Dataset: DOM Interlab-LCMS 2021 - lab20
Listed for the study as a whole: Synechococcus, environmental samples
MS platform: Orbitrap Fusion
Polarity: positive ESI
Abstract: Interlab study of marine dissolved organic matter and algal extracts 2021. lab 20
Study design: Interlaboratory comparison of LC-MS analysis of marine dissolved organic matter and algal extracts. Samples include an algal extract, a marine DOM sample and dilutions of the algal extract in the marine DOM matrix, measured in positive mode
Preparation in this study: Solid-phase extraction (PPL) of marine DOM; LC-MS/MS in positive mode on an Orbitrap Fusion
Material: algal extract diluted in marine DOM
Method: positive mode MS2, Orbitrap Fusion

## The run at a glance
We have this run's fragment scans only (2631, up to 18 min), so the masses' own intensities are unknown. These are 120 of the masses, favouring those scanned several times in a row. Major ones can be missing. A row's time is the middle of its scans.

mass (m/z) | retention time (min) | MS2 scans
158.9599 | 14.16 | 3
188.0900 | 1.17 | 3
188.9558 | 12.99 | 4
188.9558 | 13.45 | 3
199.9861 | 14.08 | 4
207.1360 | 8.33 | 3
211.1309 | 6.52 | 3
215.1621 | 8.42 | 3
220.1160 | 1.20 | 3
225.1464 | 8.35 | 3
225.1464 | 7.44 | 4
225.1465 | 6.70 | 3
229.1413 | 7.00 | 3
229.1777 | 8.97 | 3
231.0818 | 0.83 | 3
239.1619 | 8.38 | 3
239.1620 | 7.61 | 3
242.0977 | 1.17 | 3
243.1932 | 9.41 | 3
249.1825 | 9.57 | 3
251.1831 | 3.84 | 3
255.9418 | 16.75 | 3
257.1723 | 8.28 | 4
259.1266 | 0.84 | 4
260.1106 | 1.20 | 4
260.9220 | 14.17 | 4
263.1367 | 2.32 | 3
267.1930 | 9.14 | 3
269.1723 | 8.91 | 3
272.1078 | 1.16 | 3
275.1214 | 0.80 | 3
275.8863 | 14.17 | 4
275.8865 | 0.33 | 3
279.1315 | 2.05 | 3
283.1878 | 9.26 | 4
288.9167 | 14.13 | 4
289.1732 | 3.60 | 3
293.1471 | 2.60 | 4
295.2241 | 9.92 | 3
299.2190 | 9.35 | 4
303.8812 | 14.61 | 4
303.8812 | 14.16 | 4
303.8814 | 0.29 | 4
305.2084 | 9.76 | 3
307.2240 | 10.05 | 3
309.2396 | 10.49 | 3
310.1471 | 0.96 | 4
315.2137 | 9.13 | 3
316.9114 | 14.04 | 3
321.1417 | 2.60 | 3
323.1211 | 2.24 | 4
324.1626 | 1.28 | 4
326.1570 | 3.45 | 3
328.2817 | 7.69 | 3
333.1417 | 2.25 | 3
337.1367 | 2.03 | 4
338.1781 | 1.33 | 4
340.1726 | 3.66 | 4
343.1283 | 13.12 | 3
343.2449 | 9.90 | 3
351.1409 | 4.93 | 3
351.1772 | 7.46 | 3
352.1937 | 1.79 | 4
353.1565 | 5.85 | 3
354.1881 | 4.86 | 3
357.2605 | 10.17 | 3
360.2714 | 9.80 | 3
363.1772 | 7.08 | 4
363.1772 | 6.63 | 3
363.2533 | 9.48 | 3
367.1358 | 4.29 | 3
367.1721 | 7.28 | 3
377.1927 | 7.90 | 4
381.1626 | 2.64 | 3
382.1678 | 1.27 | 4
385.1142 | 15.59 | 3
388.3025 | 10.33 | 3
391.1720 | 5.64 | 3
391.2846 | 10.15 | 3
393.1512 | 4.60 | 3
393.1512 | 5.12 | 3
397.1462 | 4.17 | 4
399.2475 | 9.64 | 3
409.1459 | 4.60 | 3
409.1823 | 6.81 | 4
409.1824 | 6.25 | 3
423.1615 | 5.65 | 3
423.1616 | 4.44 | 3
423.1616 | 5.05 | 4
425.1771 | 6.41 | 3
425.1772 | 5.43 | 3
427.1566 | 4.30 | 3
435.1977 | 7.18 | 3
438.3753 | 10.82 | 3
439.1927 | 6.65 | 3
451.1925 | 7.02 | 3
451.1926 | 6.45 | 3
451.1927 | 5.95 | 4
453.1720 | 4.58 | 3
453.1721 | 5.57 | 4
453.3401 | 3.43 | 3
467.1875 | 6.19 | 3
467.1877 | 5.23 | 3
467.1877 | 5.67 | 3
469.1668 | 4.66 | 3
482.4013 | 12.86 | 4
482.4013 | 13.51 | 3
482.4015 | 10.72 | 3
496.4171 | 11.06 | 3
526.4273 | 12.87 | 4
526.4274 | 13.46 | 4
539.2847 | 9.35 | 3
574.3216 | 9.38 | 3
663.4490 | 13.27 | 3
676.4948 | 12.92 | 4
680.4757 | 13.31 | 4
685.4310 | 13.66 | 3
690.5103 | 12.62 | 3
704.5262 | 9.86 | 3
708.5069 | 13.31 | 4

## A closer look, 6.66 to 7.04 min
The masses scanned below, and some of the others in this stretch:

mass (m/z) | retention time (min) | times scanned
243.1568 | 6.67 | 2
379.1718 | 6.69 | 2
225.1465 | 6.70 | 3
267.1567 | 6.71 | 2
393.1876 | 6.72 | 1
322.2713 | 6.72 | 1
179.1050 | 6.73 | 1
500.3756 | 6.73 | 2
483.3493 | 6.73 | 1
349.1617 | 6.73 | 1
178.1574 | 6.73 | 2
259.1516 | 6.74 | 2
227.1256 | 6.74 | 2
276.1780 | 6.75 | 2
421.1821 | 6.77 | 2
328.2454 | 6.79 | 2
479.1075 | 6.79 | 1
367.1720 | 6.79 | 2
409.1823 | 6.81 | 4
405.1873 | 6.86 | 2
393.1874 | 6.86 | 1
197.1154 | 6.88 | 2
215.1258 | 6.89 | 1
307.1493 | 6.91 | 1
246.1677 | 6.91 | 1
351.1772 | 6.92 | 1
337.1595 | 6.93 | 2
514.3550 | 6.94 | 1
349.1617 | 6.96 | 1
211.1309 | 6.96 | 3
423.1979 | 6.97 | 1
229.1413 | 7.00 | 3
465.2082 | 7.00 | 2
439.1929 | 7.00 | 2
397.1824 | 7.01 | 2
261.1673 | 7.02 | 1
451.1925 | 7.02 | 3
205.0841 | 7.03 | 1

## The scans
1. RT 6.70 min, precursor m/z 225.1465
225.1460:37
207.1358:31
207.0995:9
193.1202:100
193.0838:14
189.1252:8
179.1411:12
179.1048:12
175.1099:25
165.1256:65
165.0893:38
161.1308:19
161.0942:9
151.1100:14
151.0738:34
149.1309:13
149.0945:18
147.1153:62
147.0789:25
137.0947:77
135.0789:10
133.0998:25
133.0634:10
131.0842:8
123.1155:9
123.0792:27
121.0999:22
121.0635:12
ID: Composition C13H21O3+; not identified further.
Peak assignments:
- 121.0635 C8H9O+
- 121.0999 C9H13+
- 123.0792 C8H11O+
- 123.1155 C9H15+
- 131.0842 C10H11+
- 133.0998 C10H13+
- 135.0789 C9H11O+
- 137.0947 C9H13O+
- 147.0789 C10H11O+
- 147.1153 C11H15+
- 149.0945 C10H13O+
- 149.1309 C11H17+
- 151.0738 C9H11O2+
- 151.1100 C10H15O+
- 161.0942 C11H13O+
- 161.1308 C12H17+
- 165.0893 C10H13O2+
- 165.1256 C11H17O+
- 175.1099 C12H15O+
- 179.1048 C11H15O2+
- 179.1411 C12H19O+
- 189.1252 C13H17O+
- 193.1202 C12H17O2+
- 207.1358 C13H19O2+
- 225.1460 precursor

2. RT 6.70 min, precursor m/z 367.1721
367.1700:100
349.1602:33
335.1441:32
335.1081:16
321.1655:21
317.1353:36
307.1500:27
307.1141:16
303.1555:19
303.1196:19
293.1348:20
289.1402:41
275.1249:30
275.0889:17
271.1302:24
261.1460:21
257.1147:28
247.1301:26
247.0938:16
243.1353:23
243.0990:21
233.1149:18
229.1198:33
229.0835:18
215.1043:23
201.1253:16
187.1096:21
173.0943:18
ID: Ion C19H27O7+, likely [M+H]+ of C19H26O7; structure open.
Peak assignments:
- 173.0943 C12H13O+
- 187.1096 C13H15O+
- 201.1253 C14H17O+
- 215.1043 C14H15O2+
- 229.1198 C15H17O2+
- 233.1149 C14H17O3+
- 243.1353 C16H19O2+
- 247.0938 C14H15O4+
- 247.1301 C15H19O3+
- 257.1147 C16H17O3+
- 261.1460 C16H21O3+
- 271.1302 C17H19O3+
- 275.1249 C16H19O4+
- 289.1402 C17H21O4+
- 293.1348 C16H21O5+
- 303.1196 C17H19O5+
- 303.1555 C18H23O4+
- 307.1141 C16H19O6+
- 307.1500 C17H23O5+
- 317.1353 C18H21O5+
- 321.1655 C18H25O5+
- 349.1602 C19H25O6+
- 367.1700 precursor

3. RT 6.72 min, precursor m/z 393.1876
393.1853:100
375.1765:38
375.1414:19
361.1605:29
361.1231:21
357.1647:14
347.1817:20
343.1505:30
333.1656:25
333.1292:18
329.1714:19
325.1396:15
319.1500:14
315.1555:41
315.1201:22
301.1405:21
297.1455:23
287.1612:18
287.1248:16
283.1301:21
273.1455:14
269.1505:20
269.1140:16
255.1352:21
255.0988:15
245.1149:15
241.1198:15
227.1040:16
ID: Ion C21H29O7+, likely [M+H]+ of C21H28O7; structure open.
Peak assignments:
- 227.1040 C15H15O2+
- 241.1198 C16H17O2+
- 245.1149 C15H17O3+
- 255.1352 C17H19O2+
- 269.1505 C18H21O2+
- 273.1455 C17H21O3+
- 283.1301 C18H19O3+
- 287.1248 C17H19O4+
- 287.1612 C18H23O3+
- 297.1455 C19H21O3+
- 301.1405 C18H21O4+
- 315.1201 C18H19O5+
- 315.1555 C19H23O4+
- 319.1500 C18H23O5+
- 325.1396 C20H21O4+
- 329.1714 C20H25O4+
- 333.1292 C18H21O6+
- 333.1656 C19H25O5+
- 343.1505 C20H23O5+
- 347.1817 C20H27O5+
- 361.1605 C20H25O6+
- 375.1765 C21H27O6+
- 393.1853 precursor

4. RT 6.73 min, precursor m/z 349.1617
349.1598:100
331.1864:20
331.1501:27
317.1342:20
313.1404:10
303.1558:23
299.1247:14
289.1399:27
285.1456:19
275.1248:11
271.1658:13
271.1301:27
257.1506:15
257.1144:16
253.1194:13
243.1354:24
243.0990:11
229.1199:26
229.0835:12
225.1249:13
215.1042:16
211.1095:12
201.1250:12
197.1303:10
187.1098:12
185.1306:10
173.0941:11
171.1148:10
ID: Comes out with scan 2, and together they fit one molecule, C19H26O7, as [M+H]+ there and [M+H-H2O]+ here. So this ion is probably C19H25O6+.
Peak assignments:
- 171.1148 C13H15+
- 173.0941 C12H13O+
- 185.1306 C14H17+
- 187.1098 C13H15O+
- 197.1303 C15H17+
- 201.1250 C14H17O+
- 211.1095 C15H15O+
- 215.1042 C14H15O2+
- 225.1249 C16H17O+
- 229.0835 C14H13O3+
- 229.1199 C15H17O2+
- 243.0990 C15H15O3+
- 243.1354 C16H19O2+
- 253.1194 C17H17O2+
- 257.1144 C16H17O3+
- 257.1506 C17H21O2+
- 271.1301 C17H19O3+
- 271.1658 C18H23O2+
- 275.1248 C16H19O4+
- 285.1456 C18H21O3+
- 289.1399 C17H21O4+
- 299.1247 C18H19O4+
- 303.1558 C18H23O4+
- 313.1404 C19H21O4+
- 317.1342 C18H21O5+
- 331.1501 C19H23O5+
- 349.1598 precursor

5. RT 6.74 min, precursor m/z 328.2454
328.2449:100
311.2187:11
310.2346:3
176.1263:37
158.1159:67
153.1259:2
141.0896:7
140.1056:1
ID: Composition C18H34NO4+; not identified further.
Peak assignments:
- 141.0896 C8H13O2+
- 158.1159 C8H16NO2+
- 176.1263 C8H18NO3+
- 310.2346 C18H32NO3+
- 311.2187 C18H31O4+
- 328.2449 precursor

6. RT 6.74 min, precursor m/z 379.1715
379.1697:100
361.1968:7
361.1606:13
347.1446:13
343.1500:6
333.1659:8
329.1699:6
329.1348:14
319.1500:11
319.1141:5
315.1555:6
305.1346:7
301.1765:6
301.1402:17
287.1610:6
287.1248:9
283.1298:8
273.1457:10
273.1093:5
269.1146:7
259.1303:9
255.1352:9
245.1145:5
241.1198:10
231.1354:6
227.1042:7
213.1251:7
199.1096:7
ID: Composition C20H27O7+; not identified further.
Peak assignments:
- 199.1096 C14H15O+
- 213.1251 C15H17O+
- 227.1042 C15H15O2+
- 231.1354 C15H19O2+
- 241.1198 C16H17O2+
- 245.1145 C15H17O3+
- 255.1352 C17H19O2+
- 259.1303 C16H19O3+
- 269.1146 C17H17O3+
- 273.1093 C16H17O4+
- 273.1457 C17H21O3+
- 283.1298 C18H19O3+
- 287.1248 C17H19O4+
- 287.1610 C18H23O3+
- 301.1402 C18H21O4+
- 301.1765 C19H25O3+
- 305.1346 C17H21O5+
- 315.1555 C19H23O4+
- 319.1141 C17H19O6+
- 319.1500 C18H23O5+
- 329.1348 C19H21O5+
- 333.1659 C19H25O5+
- 343.1500 C20H23O5+
- 347.1446 C19H23O6+
- 361.1606 C20H25O6+
- 379.1697 precursor

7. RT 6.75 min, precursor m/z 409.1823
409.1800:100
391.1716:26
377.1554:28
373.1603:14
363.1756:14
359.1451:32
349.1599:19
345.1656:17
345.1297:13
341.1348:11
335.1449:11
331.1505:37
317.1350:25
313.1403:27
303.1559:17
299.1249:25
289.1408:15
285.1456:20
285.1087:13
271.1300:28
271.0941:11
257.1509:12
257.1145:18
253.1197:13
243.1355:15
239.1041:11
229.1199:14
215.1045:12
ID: Ion C21H29O8+, likely [M+H]+ of C21H28O8; structure open.
Peak assignments:
- 215.1045 C14H15O2+
- 229.1199 C15H17O2+
- 243.1355 C16H19O2+
- 257.1145 C16H17O3+
- 257.1509 C17H21O2+
- 271.1300 C17H19O3+
- 285.1456 C18H21O3+
- 289.1408 C17H21O4+
- 299.1249 C18H19O4+
- 303.1559 C18H23O4+
- 313.1403 C19H21O4+
- 317.1350 C18H21O5+
- 331.1505 C19H23O5+
- 335.1449 C18H23O6+
- 341.1348 C20H21O5+
- 345.1297 C19H21O6+
- 345.1656 C20H25O5+
- 349.1599 C19H25O6+
- 359.1451 C20H23O6+
- 363.1756 C20H27O6+
- 373.1603 C21H25O6+
- 377.1554 C20H25O7+
- 391.1716 C21H27O7+
- 409.1800 precursor

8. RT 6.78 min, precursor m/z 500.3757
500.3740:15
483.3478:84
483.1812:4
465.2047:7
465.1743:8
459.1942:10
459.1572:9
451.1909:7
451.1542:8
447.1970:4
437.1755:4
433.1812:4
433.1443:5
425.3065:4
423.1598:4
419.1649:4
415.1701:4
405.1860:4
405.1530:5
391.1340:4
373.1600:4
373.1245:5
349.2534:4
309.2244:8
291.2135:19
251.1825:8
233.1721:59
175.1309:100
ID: Likely PPG (8), CC(O)COC(C)COC(C)COC(C)COC(C)COC(C)COC(C)COC(C)CO or a close isomer (C24H50O9, [M+NH4]+).
Possible structures for C24H50O9 [M+NH4]+ (probability):
- PPG (8), CC(O)COC(C)COC(C)COC(C)COC(C)COC(C)COC(C)COC(C)CO (14%)
- OCCCOCCCOCCCOCCCOCCCOCCCOCCCOCCCO (4%)
- not listed (82%)
Peak assignments:
- 175.1309 C9H19O3+
- 233.1721 C12H25O4+
- 251.1825 C12H27O5+
- 309.2244 C15H33O6+
- 425.3065 C21H45O8+
- 483.3478 C24H51O9+
- 500.3740 precursor

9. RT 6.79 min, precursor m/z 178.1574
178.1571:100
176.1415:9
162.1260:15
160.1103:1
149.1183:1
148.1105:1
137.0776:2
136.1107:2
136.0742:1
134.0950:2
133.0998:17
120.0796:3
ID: Ion C12H20N+, likely [M+H]+ of C12H19N; structure open. Class: Benzene and substituted derivatives.
Possible structures for C12H19N [M+H]+ (probability):
- 2,6-Diisopropylaniline, CC(C)c1cccc(C(C)C)c1N (31%)
- not listed (69%)
Peak assignments:
- 120.0796 C8H10N+
- 133.0998 C10H13+
- 134.0950 C9H12N+
- 136.1107 C9H14N+
- 148.1105 C10H14N+
- 162.1260 C11H16N+
- 178.1571 precursor

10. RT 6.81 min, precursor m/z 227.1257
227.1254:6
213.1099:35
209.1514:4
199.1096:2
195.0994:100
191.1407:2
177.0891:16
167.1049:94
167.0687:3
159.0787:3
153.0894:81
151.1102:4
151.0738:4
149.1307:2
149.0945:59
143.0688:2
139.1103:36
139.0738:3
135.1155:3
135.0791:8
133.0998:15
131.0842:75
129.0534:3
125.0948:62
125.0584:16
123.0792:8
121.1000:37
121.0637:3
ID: Composition C12H19O4+; not identified further.
Peak assignments:
- 121.1000 C9H13+
- 123.0792 C8H11O+
- 125.0584 C7H9O2+
- 125.0948 C8H13O+
- 131.0842 C10H11+
- 133.0998 C10H13+
- 135.0791 C9H11O+
- 139.1103 C9H15O+
- 149.0945 C10H13O+
- 153.0894 C9H13O2+
- 167.1049 C10H15O2+
- 177.0891 C11H13O2+
- 195.0994 C11H15O3+
- 213.1099 C11H17O4+
- 227.1254 precursor

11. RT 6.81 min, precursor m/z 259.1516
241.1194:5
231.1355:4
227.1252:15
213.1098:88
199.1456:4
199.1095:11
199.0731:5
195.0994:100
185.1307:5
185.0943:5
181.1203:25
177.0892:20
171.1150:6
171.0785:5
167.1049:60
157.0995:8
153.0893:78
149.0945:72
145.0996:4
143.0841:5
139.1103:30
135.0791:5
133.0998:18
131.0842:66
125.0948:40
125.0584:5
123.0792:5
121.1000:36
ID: Ion C13H23O5+, likely [M+H]+ of C13H22O5; structure open.
Peak assignments:
- 121.1000 C9H13+
- 123.0792 C8H11O+
- 125.0584 C7H9O2+
- 125.0948 C8H13O+
- 131.0842 C10H11+
- 133.0998 C10H13+
- 135.0791 C9H11O+
- 139.1103 C9H15O+
- 143.0841 C11H11+
- 145.0996 C11H13+
- 149.0945 C10H13O+
- 153.0893 C9H13O2+
- 157.0995 C12H13+
- 167.1049 C10H15O2+
- 171.0785 C12H11O+
- 177.0892 C11H13O2+
- 181.1203 C11H17O2+
- 195.0994 C11H15O3+
- 213.1098 C11H17O4+
- 227.1252 C12H19O4+

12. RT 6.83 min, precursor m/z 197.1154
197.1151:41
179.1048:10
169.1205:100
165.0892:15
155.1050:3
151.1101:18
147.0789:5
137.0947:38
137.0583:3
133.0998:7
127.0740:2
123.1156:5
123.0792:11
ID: Composition C11H17O3+; not identified further.
Peak assignments:
- 123.0792 C8H11O+
- 123.1156 C9H15+
- 133.0998 C10H13+
- 137.0947 C9H13O+
- 147.0789 C10H11O+
- 151.1101 C10H15O+
- 165.0892 C10H13O2+
- 169.1205 C10H17O2+
- 179.1048 C11H15O2+
- 197.1151 precursor

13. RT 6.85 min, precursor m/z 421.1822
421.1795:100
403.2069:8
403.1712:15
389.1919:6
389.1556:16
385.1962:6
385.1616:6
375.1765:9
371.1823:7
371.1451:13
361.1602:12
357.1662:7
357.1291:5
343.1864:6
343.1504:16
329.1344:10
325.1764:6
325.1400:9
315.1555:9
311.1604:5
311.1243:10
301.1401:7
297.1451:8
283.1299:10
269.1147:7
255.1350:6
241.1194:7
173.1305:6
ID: Composition C22H29O8+; not identified further.
Peak assignments:
- 173.1305 C13H17+
- 241.1194 C16H17O2+
- 255.1350 C17H19O2+
- 269.1147 C17H17O3+
- 283.1299 C18H19O3+
- 297.1451 C19H21O3+
- 301.1401 C18H21O4+
- 311.1243 C19H19O4+
- 311.1604 C20H23O3+
- 315.1555 C19H23O4+
- 325.1400 C20H21O4+
- 325.1764 C21H25O3+
- 329.1344 C19H21O5+
- 343.1504 C20H23O5+
- 343.1864 C21H27O4+
- 357.1291 C20H21O6+
- 357.1662 C21H25O5+
- 361.1602 C20H25O6+
- 371.1451 C21H23O6+
- 375.1765 C21H27O6+
- 385.1616 C22H25O6+
- 389.1556 C21H25O7+
- 403.1712 C22H27O7+
- 421.1795 precursor

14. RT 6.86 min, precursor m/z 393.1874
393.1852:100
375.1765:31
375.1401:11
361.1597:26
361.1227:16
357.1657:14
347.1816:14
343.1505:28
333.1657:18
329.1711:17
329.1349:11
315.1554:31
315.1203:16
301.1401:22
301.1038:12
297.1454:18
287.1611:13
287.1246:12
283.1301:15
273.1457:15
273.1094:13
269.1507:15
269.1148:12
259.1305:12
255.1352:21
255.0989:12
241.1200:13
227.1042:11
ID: Ion C21H29O7+, likely [M+H]+ of C21H28O7; structure open.
Peak assignments:
- 227.1042 C15H15O2+
- 241.1200 C16H17O2+
- 255.1352 C17H19O2+
- 259.1305 C16H19O3+
- 269.1507 C18H21O2+
- 273.1094 C16H17O4+
- 273.1457 C17H21O3+
- 283.1301 C18H19O3+
- 287.1246 C17H19O4+
- 287.1611 C18H23O3+
- 297.1454 C19H21O3+
- 301.1401 C18H21O4+
- 315.1203 C18H19O5+
- 315.1554 C19H23O4+
- 329.1349 C19H21O5+
- 329.1711 C20H25O4+
- 333.1657 C19H25O5+
- 343.1505 C20H23O5+
- 347.1816 C20H27O5+
- 357.1657 C21H25O5+
- 361.1597 C20H25O6+
- 375.1765 C21H27O6+
- 393.1852 precursor

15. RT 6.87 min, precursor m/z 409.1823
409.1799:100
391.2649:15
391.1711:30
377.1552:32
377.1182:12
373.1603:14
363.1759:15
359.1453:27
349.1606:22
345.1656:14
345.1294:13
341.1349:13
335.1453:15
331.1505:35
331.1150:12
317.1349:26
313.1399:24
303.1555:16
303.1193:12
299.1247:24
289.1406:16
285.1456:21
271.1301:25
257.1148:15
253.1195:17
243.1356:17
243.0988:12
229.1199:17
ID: Ion C21H29O8+, likely [M+H]+ of C21H28O8; structure open.
Peak assignments:
- 229.1199 C15H17O2+
- 243.0988 C15H15O3+
- 243.1356 C16H19O2+
- 257.1148 C16H17O3+
- 271.1301 C17H19O3+
- 285.1456 C18H21O3+
- 289.1406 C17H21O4+
- 299.1247 C18H19O4+
- 303.1193 C17H19O5+
- 303.1555 C18H23O4+
- 313.1399 C19H21O4+
- 317.1349 C18H21O5+
- 331.1150 C18H19O6+
- 331.1505 C19H23O5+
- 335.1453 C18H23O6+
- 341.1349 C20H21O5+
- 345.1294 C19H21O6+
- 345.1656 C20H25O5+
- 349.1606 C19H25O6+
- 359.1453 C20H23O6+
- 363.1759 C20H27O6+
- 373.1603 C21H25O6+
- 377.1552 C20H25O7+
- 391.1711 C21H27O7+
- 409.1799 precursor

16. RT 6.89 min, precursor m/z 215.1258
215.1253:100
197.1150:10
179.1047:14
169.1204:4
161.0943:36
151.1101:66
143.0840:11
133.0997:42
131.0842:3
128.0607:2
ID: Composition C11H19O4+; not identified further.
Peak assignments:
- 131.0842 C10H11+
- 133.0997 C10H13+
- 143.0840 C11H11+
- 151.1101 C10H15O+
- 161.0943 C11H13O+
- 169.1204 C10H17O2+
- 179.1047 C11H15O2+
- 197.1150 C11H17O3+
- 215.1253 precursor

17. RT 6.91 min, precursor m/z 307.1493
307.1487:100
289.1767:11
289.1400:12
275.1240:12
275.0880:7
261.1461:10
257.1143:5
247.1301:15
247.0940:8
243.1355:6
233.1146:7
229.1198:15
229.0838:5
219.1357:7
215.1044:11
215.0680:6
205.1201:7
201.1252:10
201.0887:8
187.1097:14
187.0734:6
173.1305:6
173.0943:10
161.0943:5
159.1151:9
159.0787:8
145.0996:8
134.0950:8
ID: Tentative composition C15H24NaO5+. Another ion of the same compound would help confirm this.
Peak assignments:
- 145.0996 C11H13+
- 159.0787 C11H11O+
- 159.1151 C12H15+
- 161.0943 C11H13O+
- 173.0943 C12H13O+
- 173.1305 C13H17+
- 187.0734 C12H11O2+
- 187.1097 C13H15O+
- 201.0887 C13H13O2+
- 201.1252 C14H17O+
- 205.1201 C13H17O2+
- 215.1044 C14H15O2+
- 219.1357 C14H19O2+
- 229.1198 C15H17O2+
- 233.1146 C14H17O3+
- 247.1301 C15H19O3+
- 307.1487 precursor

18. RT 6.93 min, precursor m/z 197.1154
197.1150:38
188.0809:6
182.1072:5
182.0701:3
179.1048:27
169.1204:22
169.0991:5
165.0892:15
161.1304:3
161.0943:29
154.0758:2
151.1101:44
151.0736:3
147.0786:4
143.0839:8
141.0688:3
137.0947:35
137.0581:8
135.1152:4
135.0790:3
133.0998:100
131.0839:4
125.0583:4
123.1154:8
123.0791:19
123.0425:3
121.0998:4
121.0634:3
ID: Ion C11H17O3+, likely [M+H]+ of C11H16O3; structure open.
Possible structures for C11H16O3 [M+H]+ (probability):
- Loliolide, CC1(C)CC(O)CC2(C)OC(=O)C=C12 (14%)
- 1-oxacyclododec-9-ene-2,12-dione, O=C1CC=CCCCCCCC(=O)O1 (6%)
- not listed (80%)
Peak assignments:
- 123.0791 C8H11O+
- 123.1154 C9H15+
- 133.0998 C10H13+
- 137.0581 C8H9O2+
- 137.0947 C9H13O+
- 143.0839 C11H11+
- 147.0786 C10H11O+
- 151.1101 C10H15O+
- 161.0943 C11H13O+
- 165.0892 C10H13O2+
- 169.1204 C10H17O2+
- 179.1048 C11H15O2+
- 197.1150 precursor

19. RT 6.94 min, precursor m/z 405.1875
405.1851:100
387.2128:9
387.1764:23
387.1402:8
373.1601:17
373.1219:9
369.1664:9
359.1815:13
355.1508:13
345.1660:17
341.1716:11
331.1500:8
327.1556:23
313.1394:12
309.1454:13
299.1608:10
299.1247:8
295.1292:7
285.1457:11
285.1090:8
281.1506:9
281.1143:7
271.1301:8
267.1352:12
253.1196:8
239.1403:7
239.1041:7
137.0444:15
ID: Composition C22H29O7+; not identified further.
Peak assignments:
- 239.1041 C16H15O2+
- 239.1403 C17H19O+
- 253.1196 C17H17O2+
- 267.1352 C18H19O2+
- 271.1301 C17H19O3+
- 281.1506 C19H21O2+
- 285.1090 C17H17O4+
- 285.1457 C18H21O3+
- 295.1292 C19H19O3+
- 299.1247 C18H19O4+
- 299.1608 C19H23O3+
- 309.1454 C20H21O3+
- 313.1394 C19H21O4+
- 327.1556 C20H23O4+
- 331.1500 C19H23O5+
- 341.1716 C21H25O4+
- 345.1660 C20H25O5+
- 355.1508 C21H23O5+
- 359.1815 C21H27O5+
- 369.1664 C22H25O5+
- 373.1601 C21H25O6+
- 387.1764 C22H27O6+
- 405.1851 precursor

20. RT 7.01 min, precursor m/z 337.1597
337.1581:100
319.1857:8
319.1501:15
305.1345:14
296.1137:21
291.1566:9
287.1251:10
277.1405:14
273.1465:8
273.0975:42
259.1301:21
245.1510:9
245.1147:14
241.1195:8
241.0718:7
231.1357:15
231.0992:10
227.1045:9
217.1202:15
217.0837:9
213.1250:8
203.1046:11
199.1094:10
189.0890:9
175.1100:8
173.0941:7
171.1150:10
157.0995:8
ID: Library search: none. No confident formula. Low-mass fragments fit 171.1150 C13H15+, 157.0995 C12H13+.

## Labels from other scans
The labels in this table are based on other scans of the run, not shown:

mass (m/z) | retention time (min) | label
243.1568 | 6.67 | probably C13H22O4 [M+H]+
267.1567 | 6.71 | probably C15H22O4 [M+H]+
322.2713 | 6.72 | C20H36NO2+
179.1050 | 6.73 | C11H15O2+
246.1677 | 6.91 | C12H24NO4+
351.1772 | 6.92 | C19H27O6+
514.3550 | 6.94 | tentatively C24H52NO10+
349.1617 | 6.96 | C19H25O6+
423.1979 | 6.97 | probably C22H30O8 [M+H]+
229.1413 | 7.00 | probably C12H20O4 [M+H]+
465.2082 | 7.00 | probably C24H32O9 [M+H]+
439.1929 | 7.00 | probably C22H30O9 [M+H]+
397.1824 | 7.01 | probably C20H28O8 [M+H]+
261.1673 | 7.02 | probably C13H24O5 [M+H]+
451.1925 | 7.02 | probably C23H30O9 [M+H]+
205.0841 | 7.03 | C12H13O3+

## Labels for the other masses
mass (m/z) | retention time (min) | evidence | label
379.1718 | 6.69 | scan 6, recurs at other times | C20H27O7+ (perhaps background, or a peak's tail)
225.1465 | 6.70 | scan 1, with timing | probably [M+H-H2O]+ of the molecule that gives 243.1568 (C13H22O4)
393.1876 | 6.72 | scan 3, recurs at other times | probably C21H28O7 [M+H]+ (perhaps background, or a peak's tail)
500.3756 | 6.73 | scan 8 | likely PPG (8) or an isomer, C24H50O9 [M+NH4]+, usually a lab contaminant
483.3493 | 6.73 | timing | probably [M+H]+ of the molecule that gives 500.3756 (likely PPG (8) or an isomer), usually a lab contaminant
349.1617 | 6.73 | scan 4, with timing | probably [M+H-H2O]+ of the molecule that gives 367.1720 (C19H26O7)
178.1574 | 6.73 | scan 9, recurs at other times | probably C12H19N [M+H]+ (perhaps background, or a peak's tail)
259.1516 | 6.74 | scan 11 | probably C13H22O5 [M+H]+
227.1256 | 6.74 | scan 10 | C12H19O4+
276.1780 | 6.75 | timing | probably [M+NH4]+ of the molecule that gives 259.1516 (C13H22O5)
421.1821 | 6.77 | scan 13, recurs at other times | C22H29O8+ (perhaps background, or a peak's tail)
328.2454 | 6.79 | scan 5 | C18H34NO4+
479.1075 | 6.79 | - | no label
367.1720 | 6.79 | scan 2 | probably C19H26O7 [M+H]+
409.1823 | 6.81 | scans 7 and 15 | probably C21H28O8 [M+H]+
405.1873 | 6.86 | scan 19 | C22H29O7+
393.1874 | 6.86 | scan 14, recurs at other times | probably C21H28O7 [M+H]+ (perhaps background, or a peak's tail)
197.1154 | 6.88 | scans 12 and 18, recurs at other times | probably C11H16O3 [M+H]+ (perhaps background, or a peak's tail)
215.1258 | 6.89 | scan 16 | C11H19O4+
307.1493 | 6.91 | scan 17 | tentatively C15H24NaO5+
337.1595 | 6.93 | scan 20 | no label
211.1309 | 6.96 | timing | probably [M+H-H2O]+ of the molecule that gives 229.1413 (C12H20O4)

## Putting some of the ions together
- At 6.67 min, 2 masses probably come from one molecule, C13H22O4: 243.1568 [M+H]+ and 225.1465 [M+H-H2O]+.
- At 6.73 min, 2 masses probably come from one molecule, likely PPG (8) or an isomer (C24H50O9), usually a lab contaminant: 500.3756 [M+NH4]+ and 483.3493 [M+H]+.
- At 6.74 min, 2 masses probably come from one molecule, C13H22O5: 259.1516 [M+H]+ and 276.1780 [M+NH4]+.
- At 6.79 min, 2 masses probably come from one molecule, C19H26O7: 367.1720 [M+H]+ and 349.1617 [M+H-H2O]+.
- At 7.00 min, 2 masses probably come from one molecule, C12H20O4: 229.1413 [M+H]+ and 211.1309 [M+H-H2O]+.